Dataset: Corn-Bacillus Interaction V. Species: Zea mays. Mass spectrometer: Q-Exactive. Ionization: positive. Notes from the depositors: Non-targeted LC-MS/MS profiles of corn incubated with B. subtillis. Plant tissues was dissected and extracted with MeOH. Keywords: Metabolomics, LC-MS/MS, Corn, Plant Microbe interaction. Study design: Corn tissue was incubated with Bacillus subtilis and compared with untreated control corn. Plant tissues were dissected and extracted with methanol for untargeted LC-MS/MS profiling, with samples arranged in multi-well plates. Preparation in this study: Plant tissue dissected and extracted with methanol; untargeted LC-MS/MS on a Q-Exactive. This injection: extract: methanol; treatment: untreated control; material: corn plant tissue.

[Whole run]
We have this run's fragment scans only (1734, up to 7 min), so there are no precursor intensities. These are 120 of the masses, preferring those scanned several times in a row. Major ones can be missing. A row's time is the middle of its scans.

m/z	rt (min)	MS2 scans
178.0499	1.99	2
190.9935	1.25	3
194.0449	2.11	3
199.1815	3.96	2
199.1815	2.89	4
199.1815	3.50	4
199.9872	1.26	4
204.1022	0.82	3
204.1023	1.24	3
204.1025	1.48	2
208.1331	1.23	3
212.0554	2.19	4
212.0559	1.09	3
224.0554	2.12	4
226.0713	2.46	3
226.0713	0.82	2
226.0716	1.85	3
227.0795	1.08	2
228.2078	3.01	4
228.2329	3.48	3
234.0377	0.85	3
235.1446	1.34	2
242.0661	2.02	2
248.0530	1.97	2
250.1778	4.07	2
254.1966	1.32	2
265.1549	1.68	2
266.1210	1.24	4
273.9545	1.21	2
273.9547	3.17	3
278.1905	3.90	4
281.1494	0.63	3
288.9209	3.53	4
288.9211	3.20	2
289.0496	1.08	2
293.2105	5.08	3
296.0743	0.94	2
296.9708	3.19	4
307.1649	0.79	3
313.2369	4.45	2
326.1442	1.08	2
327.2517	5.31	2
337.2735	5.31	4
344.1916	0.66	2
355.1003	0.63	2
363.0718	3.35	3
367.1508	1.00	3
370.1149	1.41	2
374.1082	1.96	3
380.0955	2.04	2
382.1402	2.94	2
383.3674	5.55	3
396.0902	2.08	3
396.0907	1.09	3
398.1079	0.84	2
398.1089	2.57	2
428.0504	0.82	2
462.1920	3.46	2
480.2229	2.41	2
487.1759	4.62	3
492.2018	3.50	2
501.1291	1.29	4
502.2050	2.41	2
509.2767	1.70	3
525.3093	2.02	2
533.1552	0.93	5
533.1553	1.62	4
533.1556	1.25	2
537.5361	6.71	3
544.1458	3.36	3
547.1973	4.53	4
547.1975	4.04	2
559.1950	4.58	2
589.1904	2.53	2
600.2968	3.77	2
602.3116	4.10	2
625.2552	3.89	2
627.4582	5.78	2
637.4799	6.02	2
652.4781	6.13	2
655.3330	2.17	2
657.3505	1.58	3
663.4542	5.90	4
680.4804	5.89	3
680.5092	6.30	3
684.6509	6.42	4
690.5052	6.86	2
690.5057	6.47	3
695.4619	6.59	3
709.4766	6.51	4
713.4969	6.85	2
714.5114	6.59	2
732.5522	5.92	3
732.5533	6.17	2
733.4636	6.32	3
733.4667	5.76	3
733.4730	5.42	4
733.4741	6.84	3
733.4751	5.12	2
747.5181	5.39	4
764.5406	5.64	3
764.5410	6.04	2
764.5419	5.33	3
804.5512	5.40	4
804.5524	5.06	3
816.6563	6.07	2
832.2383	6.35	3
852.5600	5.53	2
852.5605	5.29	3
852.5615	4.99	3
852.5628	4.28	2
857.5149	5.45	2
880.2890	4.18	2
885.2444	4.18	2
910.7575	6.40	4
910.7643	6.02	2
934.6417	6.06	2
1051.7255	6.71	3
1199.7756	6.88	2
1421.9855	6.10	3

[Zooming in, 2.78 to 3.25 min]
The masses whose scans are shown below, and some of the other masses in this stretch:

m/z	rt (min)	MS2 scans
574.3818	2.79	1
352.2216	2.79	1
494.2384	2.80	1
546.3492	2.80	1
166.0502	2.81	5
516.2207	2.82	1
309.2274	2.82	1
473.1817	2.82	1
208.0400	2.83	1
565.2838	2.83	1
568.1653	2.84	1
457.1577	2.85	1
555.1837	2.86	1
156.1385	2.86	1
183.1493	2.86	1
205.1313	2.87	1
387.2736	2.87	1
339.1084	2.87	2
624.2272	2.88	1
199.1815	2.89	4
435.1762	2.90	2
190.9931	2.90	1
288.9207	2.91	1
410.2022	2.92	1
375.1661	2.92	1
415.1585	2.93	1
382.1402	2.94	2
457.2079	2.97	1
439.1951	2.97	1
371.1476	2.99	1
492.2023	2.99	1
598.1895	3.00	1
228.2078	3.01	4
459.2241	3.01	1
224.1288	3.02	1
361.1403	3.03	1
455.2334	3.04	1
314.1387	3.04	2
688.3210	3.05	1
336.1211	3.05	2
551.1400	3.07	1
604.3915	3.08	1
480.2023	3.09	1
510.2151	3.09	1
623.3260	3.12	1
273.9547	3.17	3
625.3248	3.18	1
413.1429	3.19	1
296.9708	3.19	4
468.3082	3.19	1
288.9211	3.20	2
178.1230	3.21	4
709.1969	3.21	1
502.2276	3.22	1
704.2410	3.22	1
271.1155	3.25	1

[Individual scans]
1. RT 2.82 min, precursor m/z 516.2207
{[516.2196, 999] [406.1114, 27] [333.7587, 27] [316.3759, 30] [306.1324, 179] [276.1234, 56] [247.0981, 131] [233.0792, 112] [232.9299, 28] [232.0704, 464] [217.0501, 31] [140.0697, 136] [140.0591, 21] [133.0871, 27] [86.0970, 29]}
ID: Ion C25H35NNaO9+, likely [M+Na]+ of C25H35NO9; structure open. Confidence 0.89. Likely class: Benzene and substituted derivatives.
Candidates for C25H35NO9 [M+Na]+, with the chance of each:
COc1cc(C(NCCO)C(CO)Oc2c(OC)cc(C=CCO)cc2OC)cc(OC)c1OC: 44%
COc1cc(C(C(CO)Oc2c(OC)cc(C=CCO)cc2OC)N(C)CCO)cc(OC)c1O (in silico): 4%
none of these: 52%

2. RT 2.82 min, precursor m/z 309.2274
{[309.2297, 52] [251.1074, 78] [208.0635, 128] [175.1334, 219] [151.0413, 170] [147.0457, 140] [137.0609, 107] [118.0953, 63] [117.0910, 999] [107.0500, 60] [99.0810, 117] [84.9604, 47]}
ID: Ion C15H33O6+, likely [M+H]+ of C15H32O6; structure open. Confidence 0.88. Likely class: Organooxygen compounds. A better scan would help confirm this.
Candidates for C15H32O6 [M+H]+, with the chance of each:
PPG (5), CC(O)COC(C)COC(C)COC(C)COC(C)CO: 20%
OCCCOCCCOCCCOCCCOCCCO: 7%
CC(O)COCC(C)OC(C)COCC(C)OC(C)CO: 3%
none of these: 70%

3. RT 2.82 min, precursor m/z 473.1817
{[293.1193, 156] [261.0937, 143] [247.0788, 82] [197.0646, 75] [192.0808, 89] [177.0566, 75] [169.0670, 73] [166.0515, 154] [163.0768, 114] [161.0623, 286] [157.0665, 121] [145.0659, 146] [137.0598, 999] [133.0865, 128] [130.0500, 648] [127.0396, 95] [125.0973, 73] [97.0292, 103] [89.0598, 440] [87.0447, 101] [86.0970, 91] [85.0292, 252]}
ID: Neutral losses: C6H12O6 to 293.1193. Ion C25H29O9+, likely [M+H-H2O]+ of C25H30O10; structure open. A better scan would help confirm this. Confidence 0.74.
Candidates for C25H30O10 [M+H-H2O]+, with the chance of each:
COc1cc(C2Oc3ccc(C=CCOC4OC(CO)C(O)C(O)C4O)cc3C2CO)ccc1O: 19%
none of these: 81%

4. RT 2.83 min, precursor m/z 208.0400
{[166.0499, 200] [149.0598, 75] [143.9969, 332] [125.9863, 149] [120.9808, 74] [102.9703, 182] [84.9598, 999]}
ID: Probably not a sample metabolite as such: calcium adduct ion, CaC7H10N3O2+. A better scan would help confirm this. Confidence 0.78.

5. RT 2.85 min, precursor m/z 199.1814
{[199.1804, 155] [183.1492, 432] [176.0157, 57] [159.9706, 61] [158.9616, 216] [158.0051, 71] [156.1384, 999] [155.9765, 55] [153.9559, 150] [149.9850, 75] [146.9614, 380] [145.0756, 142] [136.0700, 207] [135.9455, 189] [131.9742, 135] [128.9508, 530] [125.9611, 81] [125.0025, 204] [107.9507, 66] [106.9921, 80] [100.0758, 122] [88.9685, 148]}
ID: Tentative composition C11H23N2O+. The call may need more than this one scan. Much of the strong signal is not assigned to this ion.

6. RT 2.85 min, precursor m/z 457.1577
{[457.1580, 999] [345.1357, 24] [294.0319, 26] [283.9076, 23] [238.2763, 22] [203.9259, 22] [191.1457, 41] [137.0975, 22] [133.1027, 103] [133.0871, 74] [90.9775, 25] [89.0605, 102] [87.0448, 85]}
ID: Tentative composition C21H26N2NaO8+. This ion alone may not settle the call.

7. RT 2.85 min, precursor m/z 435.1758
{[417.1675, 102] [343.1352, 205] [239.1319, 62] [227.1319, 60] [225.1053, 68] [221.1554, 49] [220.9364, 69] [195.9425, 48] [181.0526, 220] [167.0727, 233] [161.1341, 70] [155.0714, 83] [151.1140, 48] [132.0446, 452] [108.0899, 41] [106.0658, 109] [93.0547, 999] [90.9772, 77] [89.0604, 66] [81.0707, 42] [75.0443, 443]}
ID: Ion C21H27N2O8+, likely [M+H]+ of C21H26N2O8; structure open. Confidence 0.82. Likely class: Benzene and substituted derivatives.
Candidates for C21H26N2O8 [M+H]+, with the chance of each:
O=C(Nc1ccc(Cc2ccc(NC(=O)OCC(O)CO)cc2)cc1)OCC(O)CO (in silico): 20%
O=C(Nc1ccc(Cc2ccc(NC(=O)OC(CO)CO)cc2)cc1)OC(CO)CO: 3%
none of these: 77%

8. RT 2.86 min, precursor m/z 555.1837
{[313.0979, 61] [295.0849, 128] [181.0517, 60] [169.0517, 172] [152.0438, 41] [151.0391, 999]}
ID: Ion C24H31N2O13+, likely [M+NH4]+ of C24H27NO13; structure open. Confidence 0.96.
Candidates for C24H27NO13 [M+NH4]+, with the chance of each:
COc1cc(C(=O)OCC2OC(Oc3ccc(C(=O)NCC(=O)O)cc3OC)C(O)C(O)C2O)ccc1O (in silico): 12%
none of these: 88%

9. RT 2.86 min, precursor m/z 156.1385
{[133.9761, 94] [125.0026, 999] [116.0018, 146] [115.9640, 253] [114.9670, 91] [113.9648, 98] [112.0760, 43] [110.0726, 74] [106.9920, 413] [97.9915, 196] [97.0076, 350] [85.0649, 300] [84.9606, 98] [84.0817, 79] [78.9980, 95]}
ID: Ion formula C9H18NO+; adduct and structure open. May be an in-source fragment. Much of the strong signal is not assigned to this ion.

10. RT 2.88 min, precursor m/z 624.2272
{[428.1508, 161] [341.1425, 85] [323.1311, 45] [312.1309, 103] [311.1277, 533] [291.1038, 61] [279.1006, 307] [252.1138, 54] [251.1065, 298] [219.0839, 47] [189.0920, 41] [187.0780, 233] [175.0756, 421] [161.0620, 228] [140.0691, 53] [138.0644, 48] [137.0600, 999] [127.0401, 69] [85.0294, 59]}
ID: Ion C29H38NO14+, likely [M+NH4]+ of C29H34O14; structure open. Confidence 0.88. Likely class: 2-arylbenzofuran flavonoids.
Candidates for C29H34O14 [M+NH4]+, with the chance of each:
COc1cc(C2Oc3c(OC)cc(C=CCOC4OC(COC(=O)CC(=O)O)C(O)C(O)C4O)cc3C2CO)ccc1O (in silico): 10%
none of these: 90%

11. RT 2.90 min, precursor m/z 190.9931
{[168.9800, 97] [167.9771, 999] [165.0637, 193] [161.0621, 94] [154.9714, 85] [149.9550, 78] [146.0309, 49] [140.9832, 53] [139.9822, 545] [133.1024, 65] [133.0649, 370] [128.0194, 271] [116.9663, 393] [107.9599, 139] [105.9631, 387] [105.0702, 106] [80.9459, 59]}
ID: Likely inorganic or metal-containing ion. Confidence 0.80.

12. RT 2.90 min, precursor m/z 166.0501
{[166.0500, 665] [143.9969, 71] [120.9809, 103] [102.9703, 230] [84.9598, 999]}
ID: Probably not a sample metabolite as such: calcium adduct ion, CaC2H12N3O3+. Confidence 0.59.

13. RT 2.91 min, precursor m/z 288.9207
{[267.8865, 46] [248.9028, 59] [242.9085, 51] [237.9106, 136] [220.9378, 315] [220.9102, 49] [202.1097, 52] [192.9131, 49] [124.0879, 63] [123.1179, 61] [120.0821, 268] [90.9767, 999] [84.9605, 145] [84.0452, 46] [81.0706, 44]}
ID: Likely inorganic or metal-containing ion. Confidence 0.65.

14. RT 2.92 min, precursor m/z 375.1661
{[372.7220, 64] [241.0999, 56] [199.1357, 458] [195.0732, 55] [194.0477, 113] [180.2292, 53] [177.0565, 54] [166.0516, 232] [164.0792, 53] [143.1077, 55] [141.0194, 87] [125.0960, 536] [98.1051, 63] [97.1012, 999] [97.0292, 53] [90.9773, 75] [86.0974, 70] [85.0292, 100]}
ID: Fragments with one fitting formula: 97.1012 C7H13+, 97.0292 C5H5O2+, 86.0974 C5H12N+, 85.0292 C4H5O2+.

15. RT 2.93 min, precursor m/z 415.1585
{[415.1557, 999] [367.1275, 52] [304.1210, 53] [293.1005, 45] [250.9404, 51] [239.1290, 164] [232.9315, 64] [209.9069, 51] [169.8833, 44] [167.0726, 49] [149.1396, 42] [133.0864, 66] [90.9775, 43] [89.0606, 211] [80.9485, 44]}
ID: Ion formula C17H28NaO10+; adduct and structure open. This ion alone may not settle the call.

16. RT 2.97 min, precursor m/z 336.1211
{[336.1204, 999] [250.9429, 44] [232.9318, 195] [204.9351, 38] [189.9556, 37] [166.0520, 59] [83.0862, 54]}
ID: Ion formula C18H19NNaO4+; adduct and structure open. This ion alone may not settle the call.

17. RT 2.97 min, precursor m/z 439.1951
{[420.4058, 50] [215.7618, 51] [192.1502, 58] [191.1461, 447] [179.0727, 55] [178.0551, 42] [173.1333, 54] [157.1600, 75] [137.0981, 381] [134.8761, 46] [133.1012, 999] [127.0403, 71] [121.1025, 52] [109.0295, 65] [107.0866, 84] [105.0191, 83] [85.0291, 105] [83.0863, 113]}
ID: Fragments with one fitting formula: 173.1333 C13H17+, 133.1012 C10H13+, 105.0191 C3H5O4+, 85.0291 C4H5O2+, 83.0863 C6H11+.

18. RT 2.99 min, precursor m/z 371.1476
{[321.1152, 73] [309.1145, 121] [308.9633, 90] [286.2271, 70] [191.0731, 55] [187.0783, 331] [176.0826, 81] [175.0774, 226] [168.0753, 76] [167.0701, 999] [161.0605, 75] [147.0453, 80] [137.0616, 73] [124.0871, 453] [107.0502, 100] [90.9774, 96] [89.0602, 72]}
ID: Tentative composition C21H23O6+. A better scan would help confirm this.

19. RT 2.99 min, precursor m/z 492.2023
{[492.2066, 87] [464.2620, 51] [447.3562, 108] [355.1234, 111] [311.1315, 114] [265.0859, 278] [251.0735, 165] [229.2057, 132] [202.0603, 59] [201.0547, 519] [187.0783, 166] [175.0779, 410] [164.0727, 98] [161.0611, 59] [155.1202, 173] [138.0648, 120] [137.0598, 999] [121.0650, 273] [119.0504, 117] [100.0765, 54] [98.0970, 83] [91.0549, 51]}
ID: Tentative composition C28H30NO7+. Confidence 0.83.

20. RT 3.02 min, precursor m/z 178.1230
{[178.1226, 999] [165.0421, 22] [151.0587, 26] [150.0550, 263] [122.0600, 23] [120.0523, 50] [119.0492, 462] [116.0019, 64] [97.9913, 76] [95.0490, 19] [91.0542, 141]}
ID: Ion formula C11H16NO+; adduct and structure open. Confidence 0.96.

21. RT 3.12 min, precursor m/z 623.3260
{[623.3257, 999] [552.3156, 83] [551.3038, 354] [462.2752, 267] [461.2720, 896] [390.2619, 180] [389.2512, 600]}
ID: C35H40FN8O2+ fits the precursor's mass; [M+H]+ of C35H39FN8O2. Structure not assigned.

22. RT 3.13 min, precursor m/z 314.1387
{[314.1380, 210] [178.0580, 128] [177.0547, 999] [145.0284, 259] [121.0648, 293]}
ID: Putatively feruloyltyramine (C18H19NO4, [M+H]+): OC(C=Cc1ccc(O)c(OC)c1)=NCCc1ccc(O)cc1. Class: Benzenoids / Phenols.

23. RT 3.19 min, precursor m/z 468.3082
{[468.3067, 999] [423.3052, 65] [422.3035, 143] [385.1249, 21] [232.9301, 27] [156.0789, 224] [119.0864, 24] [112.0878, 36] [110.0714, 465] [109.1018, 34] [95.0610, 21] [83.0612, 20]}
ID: Ion C24H42N3O6+, likely [M+H]+ of C24H41N3O6; structure open. Confidence 0.91. Likely class: Carboxylic acids and derivatives.

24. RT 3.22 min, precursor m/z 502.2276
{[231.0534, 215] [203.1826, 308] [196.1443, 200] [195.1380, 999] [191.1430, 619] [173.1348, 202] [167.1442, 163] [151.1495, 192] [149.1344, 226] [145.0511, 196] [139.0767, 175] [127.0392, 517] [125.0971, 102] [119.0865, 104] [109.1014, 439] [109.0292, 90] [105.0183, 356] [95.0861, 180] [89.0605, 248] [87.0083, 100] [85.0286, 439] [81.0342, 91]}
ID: Fragments with one fitting formula: 127.0392 C6H7O3+, 109.1014 C8H13+, 105.0183 C3H5O4+, 89.0605 C4H9O2+, 85.0286 C4H5O2+. Possible markers: 89.0605 (polyethylene glycol unit).

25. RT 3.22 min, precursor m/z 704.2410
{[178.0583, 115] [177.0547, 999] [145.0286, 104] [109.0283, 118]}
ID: Ion C30H42NO18+, likely [M+NH4]+ of C30H38O18; structure open. Confidence 0.99. Likely class: Carboxylic acids and derivatives.
Candidates for C30H38O18 [M+NH4]+, with the chance of each:
COc1cc(C=CC(=O)OCC2OC(COC(C)=O)(OC3OC(COC(C)=O)C(OC(C)=O)C(O)C3OC(C)=O)C(O)C2O)ccc1O: 8%
COc1cc(C=CC(=O)OC2C(O)C(CO)OC2(COC(C)=O)OC2OC(COC(C)=O)C(O)C(OC(C)=O)C2OC(C)=O)ccc1O: 6%
COc1cc(C=CC(=O)OC2C(O)C(CO)OC2(COC(C)=O)OC2OC(COC(C)=O)C(OC(C)=O)C(OC(C)=O)C2O)ccc1O (in silico): 4%
none of these: 82%

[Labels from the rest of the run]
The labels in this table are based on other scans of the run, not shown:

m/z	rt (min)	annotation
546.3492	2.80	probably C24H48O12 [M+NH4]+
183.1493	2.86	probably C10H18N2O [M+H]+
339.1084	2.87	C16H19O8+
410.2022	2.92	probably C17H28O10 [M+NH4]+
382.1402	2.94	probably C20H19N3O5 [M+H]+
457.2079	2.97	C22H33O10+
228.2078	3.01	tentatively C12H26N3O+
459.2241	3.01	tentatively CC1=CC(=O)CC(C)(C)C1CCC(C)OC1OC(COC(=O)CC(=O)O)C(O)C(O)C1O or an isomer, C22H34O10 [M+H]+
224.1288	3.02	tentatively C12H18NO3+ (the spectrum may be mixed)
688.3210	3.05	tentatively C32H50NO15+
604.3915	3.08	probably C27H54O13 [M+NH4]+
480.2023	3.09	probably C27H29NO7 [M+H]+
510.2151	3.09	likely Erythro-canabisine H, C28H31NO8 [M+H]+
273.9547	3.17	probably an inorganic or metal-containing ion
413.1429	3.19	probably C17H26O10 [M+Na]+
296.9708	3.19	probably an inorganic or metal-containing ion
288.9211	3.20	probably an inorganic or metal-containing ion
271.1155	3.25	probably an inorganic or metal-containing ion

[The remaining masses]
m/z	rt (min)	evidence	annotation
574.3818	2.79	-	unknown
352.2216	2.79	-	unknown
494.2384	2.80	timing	probably [M+H]+ of the molecule that gives 516.2207 (C25H35NO9)
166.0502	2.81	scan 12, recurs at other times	probably a calcium adduct ion (perhaps background, or a peak's tail)
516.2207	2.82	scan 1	probably C25H35NO9 [M+Na]+
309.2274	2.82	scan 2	probably C15H32O6 [M+H]+
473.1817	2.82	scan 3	probably C25H30O10 [M+H-H2O]+
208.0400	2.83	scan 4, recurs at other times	probably a calcium adduct ion (perhaps background, or a peak's tail)
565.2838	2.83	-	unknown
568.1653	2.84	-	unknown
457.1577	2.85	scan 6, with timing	probably [M+Na]+ of the molecule that gives 435.1762 (C21H26N2O8)
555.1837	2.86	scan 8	probably C24H27NO13 [M+NH4]+
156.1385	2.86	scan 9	probably C9H18NO+ (the spectrum may be mixed)
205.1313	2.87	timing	probably [M+Na]+ of the molecule that gives 183.1493 (C10H18N2O)
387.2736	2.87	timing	probably [2M+Na]+ of the molecule that gives 183.1493 (C10H18N2O)
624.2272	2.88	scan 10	probably C29H34O14 [M+NH4]+
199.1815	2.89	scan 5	tentatively C11H23N2O+ (the spectrum may be mixed)
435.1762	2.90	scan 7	probably C21H26N2O8 [M+H]+
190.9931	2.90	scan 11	probably an inorganic or metal-containing ion
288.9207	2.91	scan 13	probably an inorganic or metal-containing ion
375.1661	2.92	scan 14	unknown
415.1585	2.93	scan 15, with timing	probably [M+Na]+ of the molecule that gives 410.2022 (C17H28O10)
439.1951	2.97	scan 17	unknown
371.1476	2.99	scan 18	tentatively C21H23O6+
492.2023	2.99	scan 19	tentatively C28H30NO7+
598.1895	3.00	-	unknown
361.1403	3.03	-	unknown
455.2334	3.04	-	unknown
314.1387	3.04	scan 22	putatively feruloyltyramine, C18H19NO4 [M+H]+
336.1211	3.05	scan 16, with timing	probably [M+Na]+ of the molecule that gives 314.1387 (putatively feruloyltyramine)
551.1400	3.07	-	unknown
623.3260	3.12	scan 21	probably C35H39FN8O2 [M+H]+
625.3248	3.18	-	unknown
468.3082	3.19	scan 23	probably C24H41N3O6 [M+H]+
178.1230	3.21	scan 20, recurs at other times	C11H16NO+ (perhaps background, or a peak's tail)
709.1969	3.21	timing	probably [M+Na]+ of the molecule that gives 704.2410 (C30H38O18)
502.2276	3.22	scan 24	unknown
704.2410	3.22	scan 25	probably C30H38O18 [M+NH4]+

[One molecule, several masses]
- At 2.82 min, 2 masses probably come from one molecule, C25H35NO9: 516.2207 [M+Na]+ and 494.2384 [M+H]+.
- At 2.86 min, 3 masses probably come from one molecule, C10H18N2O: 183.1493 [M+H]+, 205.1313 [M+Na]+ and 387.2736 [2M+Na]+.
- At 2.90 min, 2 masses probably come from one molecule, C21H26N2O8: 435.1762 [M+H]+ and 457.1577 [M+Na]+.
- At 2.92 min, 2 masses probably come from one molecule, C17H28O10: 410.2022 [M+NH4]+ and 415.1585 [M+Na]+.
- At 3.04 min, 2 masses probably come from one molecule, putatively feruloyltyramine (C18H19NO4): 314.1387 [M+H]+ and 336.1211 [M+Na]+.
- At 3.22 min, 2 masses probably come from one molecule, C30H38O18: 704.2410 [M+NH4]+ and 709.1969 [M+Na]+.